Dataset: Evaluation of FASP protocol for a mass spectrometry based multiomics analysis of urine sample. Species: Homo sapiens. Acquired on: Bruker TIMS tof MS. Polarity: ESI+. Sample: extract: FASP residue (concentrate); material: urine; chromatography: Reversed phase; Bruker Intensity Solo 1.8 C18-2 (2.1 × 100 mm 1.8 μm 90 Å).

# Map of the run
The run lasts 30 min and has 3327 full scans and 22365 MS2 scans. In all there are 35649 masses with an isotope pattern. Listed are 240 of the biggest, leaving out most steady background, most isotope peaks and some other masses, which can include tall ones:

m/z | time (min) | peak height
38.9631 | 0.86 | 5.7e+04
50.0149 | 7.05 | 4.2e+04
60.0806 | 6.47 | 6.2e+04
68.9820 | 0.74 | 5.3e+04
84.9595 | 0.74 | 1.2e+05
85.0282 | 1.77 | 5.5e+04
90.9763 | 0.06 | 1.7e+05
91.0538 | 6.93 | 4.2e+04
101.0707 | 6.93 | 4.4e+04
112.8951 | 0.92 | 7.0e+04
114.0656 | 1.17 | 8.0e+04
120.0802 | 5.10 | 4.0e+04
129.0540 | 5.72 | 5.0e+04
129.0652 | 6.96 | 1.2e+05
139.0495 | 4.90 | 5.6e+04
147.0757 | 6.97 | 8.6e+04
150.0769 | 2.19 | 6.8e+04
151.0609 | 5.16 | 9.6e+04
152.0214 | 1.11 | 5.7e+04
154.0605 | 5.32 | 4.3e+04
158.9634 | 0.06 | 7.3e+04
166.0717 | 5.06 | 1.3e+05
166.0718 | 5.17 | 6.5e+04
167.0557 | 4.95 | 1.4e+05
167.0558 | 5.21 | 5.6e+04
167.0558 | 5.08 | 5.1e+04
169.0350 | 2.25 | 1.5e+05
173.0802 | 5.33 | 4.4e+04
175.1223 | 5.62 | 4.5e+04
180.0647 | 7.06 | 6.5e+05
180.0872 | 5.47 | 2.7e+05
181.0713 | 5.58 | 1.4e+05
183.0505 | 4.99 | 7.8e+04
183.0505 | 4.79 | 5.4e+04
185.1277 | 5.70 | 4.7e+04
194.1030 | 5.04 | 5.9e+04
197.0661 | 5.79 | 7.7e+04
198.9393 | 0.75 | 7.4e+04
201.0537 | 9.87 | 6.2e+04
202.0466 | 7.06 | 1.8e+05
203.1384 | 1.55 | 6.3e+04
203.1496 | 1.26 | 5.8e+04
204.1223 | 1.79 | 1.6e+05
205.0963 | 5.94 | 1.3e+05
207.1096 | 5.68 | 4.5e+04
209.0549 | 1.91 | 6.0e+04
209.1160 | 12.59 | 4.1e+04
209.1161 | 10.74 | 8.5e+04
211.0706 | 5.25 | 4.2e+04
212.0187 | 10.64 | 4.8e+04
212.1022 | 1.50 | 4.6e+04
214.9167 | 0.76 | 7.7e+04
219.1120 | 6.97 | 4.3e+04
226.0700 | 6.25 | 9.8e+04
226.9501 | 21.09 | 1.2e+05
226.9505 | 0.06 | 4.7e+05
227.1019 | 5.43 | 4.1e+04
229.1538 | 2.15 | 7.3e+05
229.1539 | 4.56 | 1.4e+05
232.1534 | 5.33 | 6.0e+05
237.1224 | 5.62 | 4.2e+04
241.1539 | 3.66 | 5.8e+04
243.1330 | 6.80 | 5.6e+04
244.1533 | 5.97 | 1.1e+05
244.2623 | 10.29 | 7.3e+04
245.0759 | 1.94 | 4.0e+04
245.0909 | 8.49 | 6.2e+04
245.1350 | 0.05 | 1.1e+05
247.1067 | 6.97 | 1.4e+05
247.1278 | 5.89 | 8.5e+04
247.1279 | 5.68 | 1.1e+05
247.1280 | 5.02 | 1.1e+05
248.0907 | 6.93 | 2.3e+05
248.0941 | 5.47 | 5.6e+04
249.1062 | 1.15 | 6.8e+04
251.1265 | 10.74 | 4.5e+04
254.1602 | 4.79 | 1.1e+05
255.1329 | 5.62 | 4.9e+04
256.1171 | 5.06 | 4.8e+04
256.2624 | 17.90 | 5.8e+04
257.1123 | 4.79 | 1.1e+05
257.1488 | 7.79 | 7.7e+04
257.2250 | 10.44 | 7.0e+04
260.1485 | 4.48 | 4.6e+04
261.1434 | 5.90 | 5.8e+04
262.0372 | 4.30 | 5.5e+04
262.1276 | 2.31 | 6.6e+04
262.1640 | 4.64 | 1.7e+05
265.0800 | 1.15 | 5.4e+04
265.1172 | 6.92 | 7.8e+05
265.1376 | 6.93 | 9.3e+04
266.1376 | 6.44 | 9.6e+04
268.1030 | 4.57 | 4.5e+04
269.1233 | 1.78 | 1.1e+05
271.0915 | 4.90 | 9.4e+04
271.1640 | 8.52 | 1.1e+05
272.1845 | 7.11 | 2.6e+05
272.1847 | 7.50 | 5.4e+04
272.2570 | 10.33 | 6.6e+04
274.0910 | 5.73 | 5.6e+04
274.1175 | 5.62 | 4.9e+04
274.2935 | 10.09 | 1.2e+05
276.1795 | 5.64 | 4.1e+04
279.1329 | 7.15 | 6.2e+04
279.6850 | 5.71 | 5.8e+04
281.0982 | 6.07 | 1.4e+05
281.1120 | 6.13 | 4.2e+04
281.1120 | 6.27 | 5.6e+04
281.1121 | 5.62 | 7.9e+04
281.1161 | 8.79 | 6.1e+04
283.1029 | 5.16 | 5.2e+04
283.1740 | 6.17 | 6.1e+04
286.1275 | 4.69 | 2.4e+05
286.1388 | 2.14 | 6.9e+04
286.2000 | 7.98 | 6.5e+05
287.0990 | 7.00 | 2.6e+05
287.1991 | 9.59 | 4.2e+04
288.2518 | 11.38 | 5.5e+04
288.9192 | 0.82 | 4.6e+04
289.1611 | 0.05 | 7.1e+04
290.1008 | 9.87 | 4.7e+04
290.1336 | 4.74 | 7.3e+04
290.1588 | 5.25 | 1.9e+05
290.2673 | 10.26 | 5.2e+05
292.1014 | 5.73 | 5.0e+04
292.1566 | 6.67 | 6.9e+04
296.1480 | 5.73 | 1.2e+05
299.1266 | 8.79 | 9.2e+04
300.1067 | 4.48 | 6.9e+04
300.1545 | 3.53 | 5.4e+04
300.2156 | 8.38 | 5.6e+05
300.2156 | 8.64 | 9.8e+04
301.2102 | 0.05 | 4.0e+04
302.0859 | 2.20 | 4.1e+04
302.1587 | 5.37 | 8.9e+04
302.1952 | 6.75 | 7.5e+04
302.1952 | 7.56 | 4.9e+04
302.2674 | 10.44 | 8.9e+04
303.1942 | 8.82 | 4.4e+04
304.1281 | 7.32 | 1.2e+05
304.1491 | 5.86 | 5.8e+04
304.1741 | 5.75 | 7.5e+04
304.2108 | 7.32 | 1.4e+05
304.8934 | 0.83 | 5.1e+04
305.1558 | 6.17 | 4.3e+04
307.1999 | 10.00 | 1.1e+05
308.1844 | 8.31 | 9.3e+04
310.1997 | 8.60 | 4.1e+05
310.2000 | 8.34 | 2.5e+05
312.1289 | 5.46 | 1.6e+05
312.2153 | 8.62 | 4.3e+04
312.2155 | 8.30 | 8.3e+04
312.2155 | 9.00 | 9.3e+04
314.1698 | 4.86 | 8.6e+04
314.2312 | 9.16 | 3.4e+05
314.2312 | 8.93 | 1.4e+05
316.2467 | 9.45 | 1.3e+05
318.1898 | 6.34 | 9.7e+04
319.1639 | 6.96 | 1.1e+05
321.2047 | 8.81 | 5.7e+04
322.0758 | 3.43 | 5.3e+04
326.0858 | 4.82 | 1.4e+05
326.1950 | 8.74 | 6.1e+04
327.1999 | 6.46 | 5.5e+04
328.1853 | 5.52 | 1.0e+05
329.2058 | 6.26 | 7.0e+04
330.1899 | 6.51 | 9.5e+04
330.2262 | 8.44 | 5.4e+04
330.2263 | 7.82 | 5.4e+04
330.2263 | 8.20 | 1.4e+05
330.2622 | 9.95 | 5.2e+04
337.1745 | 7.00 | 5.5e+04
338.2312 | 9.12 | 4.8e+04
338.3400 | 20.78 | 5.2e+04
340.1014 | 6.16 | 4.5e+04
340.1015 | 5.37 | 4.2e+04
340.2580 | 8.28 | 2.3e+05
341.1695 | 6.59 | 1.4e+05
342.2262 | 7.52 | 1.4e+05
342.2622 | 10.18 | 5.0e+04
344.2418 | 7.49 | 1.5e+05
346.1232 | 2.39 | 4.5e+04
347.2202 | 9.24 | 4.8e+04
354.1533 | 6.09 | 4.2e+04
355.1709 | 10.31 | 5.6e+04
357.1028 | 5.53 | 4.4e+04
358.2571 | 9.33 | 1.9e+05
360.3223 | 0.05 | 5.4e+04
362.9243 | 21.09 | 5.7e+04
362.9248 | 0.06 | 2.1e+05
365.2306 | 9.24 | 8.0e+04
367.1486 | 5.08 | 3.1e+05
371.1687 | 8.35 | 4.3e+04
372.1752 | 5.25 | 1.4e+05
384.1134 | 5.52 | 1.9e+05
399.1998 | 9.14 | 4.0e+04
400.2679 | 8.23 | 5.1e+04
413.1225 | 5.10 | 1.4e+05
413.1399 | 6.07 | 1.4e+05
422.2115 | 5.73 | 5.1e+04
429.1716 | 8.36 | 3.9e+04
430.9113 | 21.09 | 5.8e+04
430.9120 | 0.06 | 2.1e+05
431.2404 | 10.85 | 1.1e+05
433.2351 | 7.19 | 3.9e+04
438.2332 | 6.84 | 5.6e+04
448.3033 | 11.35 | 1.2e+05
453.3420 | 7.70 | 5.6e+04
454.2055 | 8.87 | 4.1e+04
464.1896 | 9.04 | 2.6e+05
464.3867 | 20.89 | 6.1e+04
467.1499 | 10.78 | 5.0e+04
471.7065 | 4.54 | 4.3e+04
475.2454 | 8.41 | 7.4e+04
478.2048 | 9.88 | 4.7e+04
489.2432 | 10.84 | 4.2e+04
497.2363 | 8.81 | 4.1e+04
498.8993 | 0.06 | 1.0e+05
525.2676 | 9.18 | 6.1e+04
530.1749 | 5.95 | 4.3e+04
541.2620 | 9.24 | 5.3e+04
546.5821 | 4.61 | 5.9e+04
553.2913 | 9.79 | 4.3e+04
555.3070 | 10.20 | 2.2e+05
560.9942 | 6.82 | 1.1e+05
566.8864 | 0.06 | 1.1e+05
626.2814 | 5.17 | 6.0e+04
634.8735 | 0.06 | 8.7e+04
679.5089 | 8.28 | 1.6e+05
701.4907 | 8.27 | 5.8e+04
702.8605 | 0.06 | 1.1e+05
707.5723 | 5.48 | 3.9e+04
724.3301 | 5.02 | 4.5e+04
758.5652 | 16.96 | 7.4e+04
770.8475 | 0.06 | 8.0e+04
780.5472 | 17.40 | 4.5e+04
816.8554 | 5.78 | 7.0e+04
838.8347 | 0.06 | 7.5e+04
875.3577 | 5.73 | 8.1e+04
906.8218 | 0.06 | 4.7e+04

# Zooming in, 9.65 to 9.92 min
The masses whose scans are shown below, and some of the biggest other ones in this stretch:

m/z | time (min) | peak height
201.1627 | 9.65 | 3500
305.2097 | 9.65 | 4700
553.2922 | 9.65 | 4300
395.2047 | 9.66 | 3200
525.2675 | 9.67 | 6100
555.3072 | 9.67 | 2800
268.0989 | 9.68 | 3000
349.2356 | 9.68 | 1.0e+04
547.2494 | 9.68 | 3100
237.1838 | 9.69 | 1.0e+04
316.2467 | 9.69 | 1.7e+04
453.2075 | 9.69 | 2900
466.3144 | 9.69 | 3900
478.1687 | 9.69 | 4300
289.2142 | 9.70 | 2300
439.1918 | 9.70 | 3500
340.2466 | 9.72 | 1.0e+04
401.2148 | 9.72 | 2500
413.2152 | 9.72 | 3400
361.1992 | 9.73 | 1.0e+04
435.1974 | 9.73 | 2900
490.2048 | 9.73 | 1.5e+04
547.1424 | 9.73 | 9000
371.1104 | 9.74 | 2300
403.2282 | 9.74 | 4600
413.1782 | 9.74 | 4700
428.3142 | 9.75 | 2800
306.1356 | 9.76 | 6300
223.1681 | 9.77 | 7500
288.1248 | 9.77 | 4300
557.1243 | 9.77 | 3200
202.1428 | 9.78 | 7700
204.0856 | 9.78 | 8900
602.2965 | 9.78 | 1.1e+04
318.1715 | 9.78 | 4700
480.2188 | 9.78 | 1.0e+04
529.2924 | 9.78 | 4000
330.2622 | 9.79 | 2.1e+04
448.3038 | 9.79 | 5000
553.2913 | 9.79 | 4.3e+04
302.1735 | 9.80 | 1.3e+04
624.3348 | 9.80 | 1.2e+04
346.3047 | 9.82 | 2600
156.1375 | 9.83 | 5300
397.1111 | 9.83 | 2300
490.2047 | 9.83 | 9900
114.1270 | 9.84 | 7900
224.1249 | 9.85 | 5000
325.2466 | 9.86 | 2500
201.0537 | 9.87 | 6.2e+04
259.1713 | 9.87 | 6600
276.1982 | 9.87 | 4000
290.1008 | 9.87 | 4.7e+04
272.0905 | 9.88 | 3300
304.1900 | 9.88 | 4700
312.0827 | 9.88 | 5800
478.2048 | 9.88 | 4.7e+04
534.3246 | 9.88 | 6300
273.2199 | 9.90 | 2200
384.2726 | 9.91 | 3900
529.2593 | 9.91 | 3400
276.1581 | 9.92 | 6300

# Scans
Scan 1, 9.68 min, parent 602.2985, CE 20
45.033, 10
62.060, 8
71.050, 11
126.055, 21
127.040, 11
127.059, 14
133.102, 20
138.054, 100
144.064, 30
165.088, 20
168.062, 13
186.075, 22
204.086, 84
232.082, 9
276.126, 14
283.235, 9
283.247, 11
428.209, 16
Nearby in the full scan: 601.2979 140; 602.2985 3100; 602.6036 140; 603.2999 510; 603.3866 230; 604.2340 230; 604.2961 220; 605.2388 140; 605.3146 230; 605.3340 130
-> By mass alone: 138.054 C7H8NO2+, 126.055 C6H8NO2+, 62.060 C2H8NO+, 45.033 C2H5O+. Formula: undetermined. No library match.

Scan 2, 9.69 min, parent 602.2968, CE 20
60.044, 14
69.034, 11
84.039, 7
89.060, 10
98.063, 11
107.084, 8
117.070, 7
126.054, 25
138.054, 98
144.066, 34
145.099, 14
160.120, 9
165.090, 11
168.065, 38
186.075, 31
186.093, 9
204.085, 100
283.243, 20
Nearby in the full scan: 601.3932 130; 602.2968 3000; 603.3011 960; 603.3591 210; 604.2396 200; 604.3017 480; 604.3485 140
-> By mass alone: 168.065 C8H10NO3+, 117.070 C9H9+, 89.060 C4H9O2+, 69.034 C4H5O+, 60.044 C2H6NO+. Formula: undetermined. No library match.

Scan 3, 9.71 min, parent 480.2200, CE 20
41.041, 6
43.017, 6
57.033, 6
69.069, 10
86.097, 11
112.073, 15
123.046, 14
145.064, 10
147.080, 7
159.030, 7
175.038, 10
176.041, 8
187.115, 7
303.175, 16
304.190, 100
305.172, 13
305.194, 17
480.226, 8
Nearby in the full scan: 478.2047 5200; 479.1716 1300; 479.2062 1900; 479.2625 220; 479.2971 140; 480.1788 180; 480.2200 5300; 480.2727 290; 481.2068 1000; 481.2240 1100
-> Tentative composition C24H34NO9+. A better scan would help confirm this.
Peak assignments: 43.017 C2H3O+ | 57.033 C3H5O+ | 69.069 C5H9+ | 86.097 C5H12N+ | 145.064 C10H9O+ | 147.080 C10H11O+ | 175.038 C10H7O3+ | 304.190 C18H26NO3+ | 480.226 precursor

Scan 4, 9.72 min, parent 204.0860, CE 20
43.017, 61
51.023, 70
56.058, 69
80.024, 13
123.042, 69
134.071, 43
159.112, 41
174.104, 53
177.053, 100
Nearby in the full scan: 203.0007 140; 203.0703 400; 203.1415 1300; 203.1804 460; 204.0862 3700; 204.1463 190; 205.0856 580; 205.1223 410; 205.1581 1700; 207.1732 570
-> By mass alone: 134.071 C7H8N3+, 80.024 C3H2N3+, 43.017 C2H3O+. Formula: undetermined. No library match.

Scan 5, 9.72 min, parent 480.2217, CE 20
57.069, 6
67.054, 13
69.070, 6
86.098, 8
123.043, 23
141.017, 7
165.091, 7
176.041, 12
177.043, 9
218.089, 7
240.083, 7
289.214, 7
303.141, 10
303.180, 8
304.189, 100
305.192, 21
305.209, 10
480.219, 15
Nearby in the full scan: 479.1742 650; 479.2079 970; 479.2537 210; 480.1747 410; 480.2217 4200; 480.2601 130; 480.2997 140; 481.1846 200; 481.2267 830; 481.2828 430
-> Tentative composition C24H34NO9+. A better scan would help confirm this.
Peak assignments: 57.069 C4H9+ | 67.054 C5H7+ | 69.070 C5H9+ | 123.043 C7H7O2+ | 141.017 C6H5O4+ | 165.091 C10H13O2+ | 303.180 C15H27O6+ | 304.189 C18H26NO3+ | 305.209 C19H29O3+ | 480.219 precursor

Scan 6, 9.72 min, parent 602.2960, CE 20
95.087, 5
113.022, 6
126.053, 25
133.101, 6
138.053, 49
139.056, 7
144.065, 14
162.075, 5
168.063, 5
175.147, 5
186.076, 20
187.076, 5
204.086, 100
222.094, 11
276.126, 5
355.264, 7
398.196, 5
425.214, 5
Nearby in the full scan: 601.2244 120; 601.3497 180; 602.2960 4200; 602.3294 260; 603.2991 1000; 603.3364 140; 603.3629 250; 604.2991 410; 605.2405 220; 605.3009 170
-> By mass alone: 144.065 C6H10NO3+, 133.101 C10H13+, 113.022 C5H5O3+. Formula: undetermined. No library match.

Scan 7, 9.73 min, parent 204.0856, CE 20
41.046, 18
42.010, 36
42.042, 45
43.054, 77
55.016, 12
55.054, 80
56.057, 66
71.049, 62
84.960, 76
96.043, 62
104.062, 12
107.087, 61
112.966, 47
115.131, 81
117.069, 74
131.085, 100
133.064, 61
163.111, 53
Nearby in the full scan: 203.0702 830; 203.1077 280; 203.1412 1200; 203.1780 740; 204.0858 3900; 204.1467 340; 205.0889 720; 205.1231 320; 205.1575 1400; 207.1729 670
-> By mass alone: 71.049 C4H7O+, 55.054 C4H7+, 43.054 C3H7+. Formula: undetermined. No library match.

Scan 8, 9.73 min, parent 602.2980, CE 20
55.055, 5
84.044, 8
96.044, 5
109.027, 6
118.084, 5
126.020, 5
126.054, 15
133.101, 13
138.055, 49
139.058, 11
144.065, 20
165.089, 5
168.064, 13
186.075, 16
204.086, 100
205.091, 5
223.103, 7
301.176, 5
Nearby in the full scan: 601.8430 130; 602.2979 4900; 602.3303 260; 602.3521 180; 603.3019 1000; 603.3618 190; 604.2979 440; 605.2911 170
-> Tentative composition C29H48NO10S+.
Peak assignments: 84.044 C4H6NO+ | 96.044 C5H6NO+ | 109.027 C6H5O2+ | 126.054 C6H8NO2+ | 133.101 C10H13+ | 138.055 C7H8NO2+ | 144.065 C6H10NO3+ | 186.075 C8H12NO4+ | 204.086 C8H14NO5+

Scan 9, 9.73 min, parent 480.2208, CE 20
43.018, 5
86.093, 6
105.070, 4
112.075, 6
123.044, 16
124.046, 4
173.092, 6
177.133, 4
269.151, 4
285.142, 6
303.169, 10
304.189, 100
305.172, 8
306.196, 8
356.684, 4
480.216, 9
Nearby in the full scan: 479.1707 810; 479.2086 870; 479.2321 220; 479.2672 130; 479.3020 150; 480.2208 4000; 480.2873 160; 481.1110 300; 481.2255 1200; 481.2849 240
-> Tentative composition C24H34NO9+.
Peak assignments: 43.018 C2H3O+ | 105.070 C8H9+ | 112.075 C6H10NO+ | 123.044 C7H7O2+ | 304.189 C18H26NO3+ | 480.216 precursor

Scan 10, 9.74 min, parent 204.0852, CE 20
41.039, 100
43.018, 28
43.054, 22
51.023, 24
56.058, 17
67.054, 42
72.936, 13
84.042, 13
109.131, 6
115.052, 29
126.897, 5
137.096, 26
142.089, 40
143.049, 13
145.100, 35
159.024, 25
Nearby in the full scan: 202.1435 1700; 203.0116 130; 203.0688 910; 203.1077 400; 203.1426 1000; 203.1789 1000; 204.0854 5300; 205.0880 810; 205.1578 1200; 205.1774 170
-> By mass alone: 137.096 C9H13O+, 67.054 C5H7+, 51.023 C4H3+, 43.054 C3H7+, 41.039 C3H5+. Formula: undetermined. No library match.

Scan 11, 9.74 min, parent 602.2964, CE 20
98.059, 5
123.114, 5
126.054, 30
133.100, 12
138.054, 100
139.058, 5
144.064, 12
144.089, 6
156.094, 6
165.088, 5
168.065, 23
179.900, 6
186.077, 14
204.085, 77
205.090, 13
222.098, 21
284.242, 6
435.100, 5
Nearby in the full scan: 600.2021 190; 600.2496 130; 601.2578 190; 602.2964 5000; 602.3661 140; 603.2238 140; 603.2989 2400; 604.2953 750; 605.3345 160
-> By mass alone: 168.065 C8H10NO3+, 138.054 C7H8NO2+. Formula: undetermined. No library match.

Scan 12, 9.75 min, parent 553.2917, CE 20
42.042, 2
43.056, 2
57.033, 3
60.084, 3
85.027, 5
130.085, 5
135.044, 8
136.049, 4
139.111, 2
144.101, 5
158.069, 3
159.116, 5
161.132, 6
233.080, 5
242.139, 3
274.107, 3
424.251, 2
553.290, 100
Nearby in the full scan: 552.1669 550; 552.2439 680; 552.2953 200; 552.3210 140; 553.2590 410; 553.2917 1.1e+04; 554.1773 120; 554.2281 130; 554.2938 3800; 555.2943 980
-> Neutral losses: C5H7NO3 to 424.251. By mass alone: 161.132 C12H17+, 159.116 C12H15+, 144.101 C7H14NO2+, 139.111 C9H15O+, 57.033 C3H5O+. Formula: undetermined. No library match.

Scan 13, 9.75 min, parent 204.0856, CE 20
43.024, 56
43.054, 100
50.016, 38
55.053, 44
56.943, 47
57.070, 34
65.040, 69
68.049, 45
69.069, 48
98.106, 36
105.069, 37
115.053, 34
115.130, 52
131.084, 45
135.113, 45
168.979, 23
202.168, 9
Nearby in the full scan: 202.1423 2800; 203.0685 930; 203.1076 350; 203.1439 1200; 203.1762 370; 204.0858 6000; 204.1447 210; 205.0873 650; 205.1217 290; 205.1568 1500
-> By mass alone: 68.049 C4H6N+, 57.070 C4H9+, 43.054 C3H7+. Formula: undetermined. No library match.

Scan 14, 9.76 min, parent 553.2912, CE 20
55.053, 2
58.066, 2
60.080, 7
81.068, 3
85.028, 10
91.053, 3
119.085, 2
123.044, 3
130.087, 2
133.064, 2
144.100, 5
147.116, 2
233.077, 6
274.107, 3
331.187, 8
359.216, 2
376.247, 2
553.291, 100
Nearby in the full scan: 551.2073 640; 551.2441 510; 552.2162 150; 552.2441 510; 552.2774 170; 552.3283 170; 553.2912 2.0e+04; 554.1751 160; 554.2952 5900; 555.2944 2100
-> By mass alone: 147.116 C11H15+, 123.044 C7H7O2+, 119.085 C9H11+, 91.053 C7H7+, 85.028 C4H5O2+. Possible markers: 91.053 (benzyl or tropylium), 85.028 (the acylcarnitine marker). Formula: undetermined. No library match.

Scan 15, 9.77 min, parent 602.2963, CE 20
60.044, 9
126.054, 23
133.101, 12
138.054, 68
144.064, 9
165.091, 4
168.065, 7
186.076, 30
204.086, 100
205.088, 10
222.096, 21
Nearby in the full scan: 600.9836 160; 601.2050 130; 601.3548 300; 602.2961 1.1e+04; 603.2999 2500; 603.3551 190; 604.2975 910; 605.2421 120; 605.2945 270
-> Tentative composition C29H48NO10S+.
Peak assignments: 60.044 C2H6NO+ | 126.054 C6H8NO2+ | 133.101 C10H13+ | 138.054 C7H8NO2+ | 144.064 C6H10NO3+ | 165.091 C10H13O2+ | 168.065 C8H10NO3+ | 186.076 C8H12NO4+ | 204.086 C8H14NO5+ | 222.096 C8H16NO6+

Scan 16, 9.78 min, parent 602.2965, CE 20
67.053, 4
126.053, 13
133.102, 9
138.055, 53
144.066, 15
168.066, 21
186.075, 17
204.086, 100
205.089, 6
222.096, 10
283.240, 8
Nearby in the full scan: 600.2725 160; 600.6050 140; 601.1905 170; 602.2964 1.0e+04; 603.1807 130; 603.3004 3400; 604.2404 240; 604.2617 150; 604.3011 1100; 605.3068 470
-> Tentative composition C29H48NO10S+.
Peak assignments: 67.053 C5H7+ | 133.102 C10H13+ | 138.055 C7H8NO2+ | 144.066 C6H10NO3+ | 168.066 C8H10NO3+ | 186.075 C8H12NO4+ | 204.086 C8H14NO5+ | 222.096 C8H16NO6+ | 283.240 C21H31+

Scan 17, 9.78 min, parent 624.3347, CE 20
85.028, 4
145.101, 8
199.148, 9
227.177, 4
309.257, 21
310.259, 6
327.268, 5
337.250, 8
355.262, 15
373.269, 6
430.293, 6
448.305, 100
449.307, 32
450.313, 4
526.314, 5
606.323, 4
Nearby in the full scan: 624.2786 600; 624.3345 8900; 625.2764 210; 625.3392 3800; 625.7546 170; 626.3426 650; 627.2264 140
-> Likely formula C32H49NO11 ([M+H]+, ion C32H50NO11+). Class: Steroids and steroid derivatives.
Peak assignments: 85.028 C4H5O2+ | 145.101 C11H13+ | 199.148 C15H19+ | 309.257 C23H33+ | 337.250 C24H33O+ | 355.262 C24H35O2+ | 430.293 C26H40NO4+ | 448.305 C26H42NO5+ | 526.314 C31H44NO6+ | 606.323 C32H48NO10+ loss of H2O
Candidates for C32H49NO11 [M+H]+, with the chance of each: CC(CCC(=O)NCC(=O)O)C1CCC2C3CCC4CC(OC(=O)C(O)C(O)C(O)C(O)C=O)CCC4(C)C3CC(=O)C12C (in silico) (0.12) | CC(CCC(=O)NCC(=O)O)C1CCC2C3CCC4CC(OC5OC(C(=O)O)C(O)C(O)C5O)CCC4(C)C3CC(=O)C12C (in silico) (0.03) | other (0.85)

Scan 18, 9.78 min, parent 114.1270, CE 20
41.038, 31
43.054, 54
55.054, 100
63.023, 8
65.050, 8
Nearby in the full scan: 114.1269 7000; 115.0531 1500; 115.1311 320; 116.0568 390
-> Composition C7H16N+; not identified further.
Peak assignments: 41.038 C3H5+ loss of C4H11N | 43.054 C3H7+ loss of C4H9N | 55.054 C4H7+ loss of C3H9N

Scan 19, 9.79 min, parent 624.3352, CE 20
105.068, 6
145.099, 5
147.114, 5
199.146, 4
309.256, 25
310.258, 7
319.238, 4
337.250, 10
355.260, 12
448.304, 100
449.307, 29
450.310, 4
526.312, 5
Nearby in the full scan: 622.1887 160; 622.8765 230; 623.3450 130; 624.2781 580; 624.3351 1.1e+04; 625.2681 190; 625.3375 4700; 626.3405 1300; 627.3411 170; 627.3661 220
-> Likely formula C32H49NO11 ([M+H]+, ion C32H50NO11+). Class: Steroids and steroid derivatives.
Peak assignments: 309.256 C23H33+ | 337.250 C24H33O+ | 448.304 C26H42NO5+

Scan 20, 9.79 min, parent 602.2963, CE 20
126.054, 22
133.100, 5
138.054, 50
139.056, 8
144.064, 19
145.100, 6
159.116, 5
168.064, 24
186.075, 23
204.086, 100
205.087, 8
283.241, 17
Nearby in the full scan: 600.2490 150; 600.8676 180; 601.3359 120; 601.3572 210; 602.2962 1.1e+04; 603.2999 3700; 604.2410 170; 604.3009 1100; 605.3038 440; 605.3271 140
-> Tentative composition C29H48NO10S+.
Peak assignments: 126.054 C6H8NO2+ | 133.100 C10H13+ | 138.054 C7H8NO2+ | 144.064 C6H10NO3+ | 145.100 C11H13+ | 159.116 C12H15+ | 168.064 C8H10NO3+ | 186.075 C8H12NO4+ | 204.086 C8H14NO5+ | 283.241 C21H31+

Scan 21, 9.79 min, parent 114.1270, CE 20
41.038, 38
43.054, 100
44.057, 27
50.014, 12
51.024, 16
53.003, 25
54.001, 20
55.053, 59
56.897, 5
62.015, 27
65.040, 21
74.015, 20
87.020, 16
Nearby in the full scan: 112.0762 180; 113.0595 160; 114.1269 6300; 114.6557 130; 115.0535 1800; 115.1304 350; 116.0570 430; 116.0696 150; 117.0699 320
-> Composition C7H16N+; not identified further.
Peak assignments: 41.038 C3H5+ loss of C4H11N | 43.054 C3H7+ loss of C4H9N | 55.053 C4H7+ loss of C3H9N

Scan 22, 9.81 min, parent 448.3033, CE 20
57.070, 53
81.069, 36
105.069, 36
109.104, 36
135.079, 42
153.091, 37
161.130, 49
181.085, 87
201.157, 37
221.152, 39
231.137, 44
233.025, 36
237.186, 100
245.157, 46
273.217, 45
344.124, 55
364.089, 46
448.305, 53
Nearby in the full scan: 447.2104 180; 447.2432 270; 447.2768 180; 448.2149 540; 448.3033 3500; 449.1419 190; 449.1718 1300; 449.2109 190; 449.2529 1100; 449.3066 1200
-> Appears at about the same time as scan 17, whose fragments include this mass, so it may be a piece formed before the scan. Going by this scan only: Tentative composition C26H42NO5+.

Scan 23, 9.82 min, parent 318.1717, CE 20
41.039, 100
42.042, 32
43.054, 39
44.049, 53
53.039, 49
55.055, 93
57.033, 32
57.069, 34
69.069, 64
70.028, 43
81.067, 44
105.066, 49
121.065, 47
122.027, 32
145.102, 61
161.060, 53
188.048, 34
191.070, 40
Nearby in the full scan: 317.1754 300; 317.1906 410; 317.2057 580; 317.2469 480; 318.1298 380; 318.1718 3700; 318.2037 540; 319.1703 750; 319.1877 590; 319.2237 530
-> By mass alone: 121.065 C8H9O+, 70.028 C3H4NO+, 69.069 C5H9+, 57.033 C3H5O+, 53.039 C4H5+, 44.049 C2H6N+, 43.054 C3H7+, 41.039 C3H5+. Formula: undetermined. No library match.

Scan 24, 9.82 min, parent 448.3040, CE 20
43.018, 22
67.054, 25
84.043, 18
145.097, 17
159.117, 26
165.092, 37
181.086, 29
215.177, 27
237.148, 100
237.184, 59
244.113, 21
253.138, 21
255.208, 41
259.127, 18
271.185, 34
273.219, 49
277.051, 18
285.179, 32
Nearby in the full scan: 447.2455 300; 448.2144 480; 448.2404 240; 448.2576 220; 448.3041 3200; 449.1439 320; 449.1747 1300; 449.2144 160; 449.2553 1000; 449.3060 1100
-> Elutes with scan 17, which has this ion among its fragments, so it may be a piece formed before the scan. Going by this scan only: Composition C26H42NO5+; not identified further.

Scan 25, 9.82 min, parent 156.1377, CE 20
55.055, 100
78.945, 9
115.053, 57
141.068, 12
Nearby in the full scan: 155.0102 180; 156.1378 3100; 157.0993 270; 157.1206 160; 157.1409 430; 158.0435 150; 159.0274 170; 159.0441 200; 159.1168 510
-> Composition C9H18NO+; not identified further.

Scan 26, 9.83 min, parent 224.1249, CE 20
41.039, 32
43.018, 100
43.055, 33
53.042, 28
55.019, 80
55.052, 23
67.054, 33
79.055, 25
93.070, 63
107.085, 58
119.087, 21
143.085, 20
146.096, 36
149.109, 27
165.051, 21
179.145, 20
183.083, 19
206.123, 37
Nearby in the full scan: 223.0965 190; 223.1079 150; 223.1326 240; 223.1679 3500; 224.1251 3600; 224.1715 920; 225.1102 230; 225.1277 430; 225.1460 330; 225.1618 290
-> Tentative composition C10H19NNaO3+. This ion alone may not settle the call.

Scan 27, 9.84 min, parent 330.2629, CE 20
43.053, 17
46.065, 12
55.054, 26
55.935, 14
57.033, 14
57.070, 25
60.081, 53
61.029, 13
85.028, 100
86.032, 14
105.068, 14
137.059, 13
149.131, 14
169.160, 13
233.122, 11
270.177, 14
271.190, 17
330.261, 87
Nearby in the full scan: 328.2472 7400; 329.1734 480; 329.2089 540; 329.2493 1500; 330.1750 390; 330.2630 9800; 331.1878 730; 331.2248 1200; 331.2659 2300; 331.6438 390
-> Level 3: CAR 11:0 | C18H35NO4 | [M+H]+.
Peak assignments: 43.053 C3H7+ | 46.065 C2H8N+ | 55.054 C4H7+ | 57.033 C3H5O+ | 57.070 C4H9+ | 60.081 C3H10N+ | 61.029 C2H5O2+ | 85.028 C4H5O2+ | 137.059 C8H9O2+ | 271.190 C15H27O4+ loss of C3H9N | 330.261 precursor

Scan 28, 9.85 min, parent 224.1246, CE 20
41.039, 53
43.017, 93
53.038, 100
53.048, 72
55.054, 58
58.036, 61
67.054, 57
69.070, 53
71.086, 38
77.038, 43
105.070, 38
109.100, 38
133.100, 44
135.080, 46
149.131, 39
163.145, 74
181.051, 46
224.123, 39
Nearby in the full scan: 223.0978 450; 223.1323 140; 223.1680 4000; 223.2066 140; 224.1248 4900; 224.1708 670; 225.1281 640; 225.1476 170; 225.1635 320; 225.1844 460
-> Composition C10H19NNaO3+; not identified further. This ion alone may not settle the call.
Peak assignments: 41.039 C3H5+ | 43.017 C2H3O+ | 53.038 C4H5+ | 55.054 C4H7+ | 67.054 C5H7+ | 69.070 C5H9+ | 71.086 C5H11+ | 77.038 C6H5+ | 105.070 C8H9+ | 109.100 C8H13+ | 133.100 C10H13+ | 135.080 C9H11O+ | 224.123 precursor

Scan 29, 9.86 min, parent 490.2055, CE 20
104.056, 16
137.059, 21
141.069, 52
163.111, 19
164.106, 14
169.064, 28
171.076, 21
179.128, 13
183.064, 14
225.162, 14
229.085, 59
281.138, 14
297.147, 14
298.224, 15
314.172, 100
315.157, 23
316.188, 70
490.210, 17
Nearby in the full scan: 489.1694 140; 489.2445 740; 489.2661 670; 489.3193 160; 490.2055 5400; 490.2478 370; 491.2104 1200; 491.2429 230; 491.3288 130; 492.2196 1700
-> By mass alone: 171.076 C7H11N2O3+, 164.106 C10H14NO+, 163.111 C11H15O+, 141.069 C11H9+. Formula: undetermined. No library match.

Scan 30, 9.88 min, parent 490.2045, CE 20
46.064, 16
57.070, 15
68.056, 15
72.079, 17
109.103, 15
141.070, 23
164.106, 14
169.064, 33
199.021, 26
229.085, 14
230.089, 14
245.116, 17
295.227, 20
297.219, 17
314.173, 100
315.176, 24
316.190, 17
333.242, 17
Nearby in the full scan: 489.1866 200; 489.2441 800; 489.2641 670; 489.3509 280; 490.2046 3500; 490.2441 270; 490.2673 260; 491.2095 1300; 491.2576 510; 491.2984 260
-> Neutral losses: C6H8O6 to 314.173. By mass alone: 164.106 C10H14NO+, 57.070 C4H9+. Formula: undetermined. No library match.

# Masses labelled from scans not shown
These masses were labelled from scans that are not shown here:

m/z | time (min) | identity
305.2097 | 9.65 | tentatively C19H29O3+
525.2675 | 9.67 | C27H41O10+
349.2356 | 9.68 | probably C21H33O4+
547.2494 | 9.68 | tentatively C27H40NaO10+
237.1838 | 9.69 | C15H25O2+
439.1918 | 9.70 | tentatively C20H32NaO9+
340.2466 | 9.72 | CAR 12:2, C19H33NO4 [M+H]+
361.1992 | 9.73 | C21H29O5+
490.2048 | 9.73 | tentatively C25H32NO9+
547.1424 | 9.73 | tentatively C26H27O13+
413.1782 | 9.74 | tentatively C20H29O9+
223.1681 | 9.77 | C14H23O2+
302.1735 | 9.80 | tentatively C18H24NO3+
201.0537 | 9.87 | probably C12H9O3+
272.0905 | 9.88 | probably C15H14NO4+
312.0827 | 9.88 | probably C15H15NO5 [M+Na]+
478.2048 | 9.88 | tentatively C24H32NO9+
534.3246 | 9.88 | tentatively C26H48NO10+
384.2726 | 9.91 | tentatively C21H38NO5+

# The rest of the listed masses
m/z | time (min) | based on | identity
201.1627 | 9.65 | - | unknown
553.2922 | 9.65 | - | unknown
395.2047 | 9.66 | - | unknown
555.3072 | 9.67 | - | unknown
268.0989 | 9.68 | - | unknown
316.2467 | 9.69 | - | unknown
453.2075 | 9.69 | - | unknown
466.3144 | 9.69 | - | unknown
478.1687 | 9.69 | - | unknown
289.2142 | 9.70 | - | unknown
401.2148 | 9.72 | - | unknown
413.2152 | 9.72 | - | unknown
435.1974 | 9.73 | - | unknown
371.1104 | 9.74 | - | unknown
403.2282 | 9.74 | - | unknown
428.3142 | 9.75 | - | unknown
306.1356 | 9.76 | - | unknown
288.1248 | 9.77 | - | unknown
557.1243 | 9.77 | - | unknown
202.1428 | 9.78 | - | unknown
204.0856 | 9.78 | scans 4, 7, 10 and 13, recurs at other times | unknown (perhaps background, or a peak's tail)
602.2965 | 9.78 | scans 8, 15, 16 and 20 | tentatively C29H48NO10S+
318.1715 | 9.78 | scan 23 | unknown
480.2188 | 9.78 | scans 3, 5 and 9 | tentatively C24H34NO9+
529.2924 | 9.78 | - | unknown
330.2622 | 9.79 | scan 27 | CAR 11:0, C18H35NO4 [M+H]+
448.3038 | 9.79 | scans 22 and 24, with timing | C26H42NO5+, probably an in-source fragment of the molecule that gives 624.3348 (C32H49NO11)
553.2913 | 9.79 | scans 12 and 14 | unknown
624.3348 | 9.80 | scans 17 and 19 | probably C32H49NO11 [M+H]+
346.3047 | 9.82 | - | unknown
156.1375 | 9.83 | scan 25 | probably C9H18NO+
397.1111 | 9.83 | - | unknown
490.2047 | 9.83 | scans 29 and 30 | unknown
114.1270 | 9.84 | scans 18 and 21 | C7H16N+
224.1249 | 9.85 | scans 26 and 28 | tentatively C10H19NNaO3+
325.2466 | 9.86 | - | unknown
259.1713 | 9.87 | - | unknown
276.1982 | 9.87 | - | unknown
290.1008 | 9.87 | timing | probably [M+H]+ of the molecule that gives 312.0827 (C15H15NO5)
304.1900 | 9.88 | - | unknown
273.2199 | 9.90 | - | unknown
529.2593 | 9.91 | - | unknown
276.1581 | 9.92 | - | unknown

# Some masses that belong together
- At 9.80 min, 2 masses probably come from one molecule, C32H49NO11: 624.3348 [M+H]+ and 448.3038 fragment.
- At 9.88 min, 2 masses probably come from one molecule, C15H15NO5: 312.0827 [M+Na]+ and 290.1008 [M+H]+.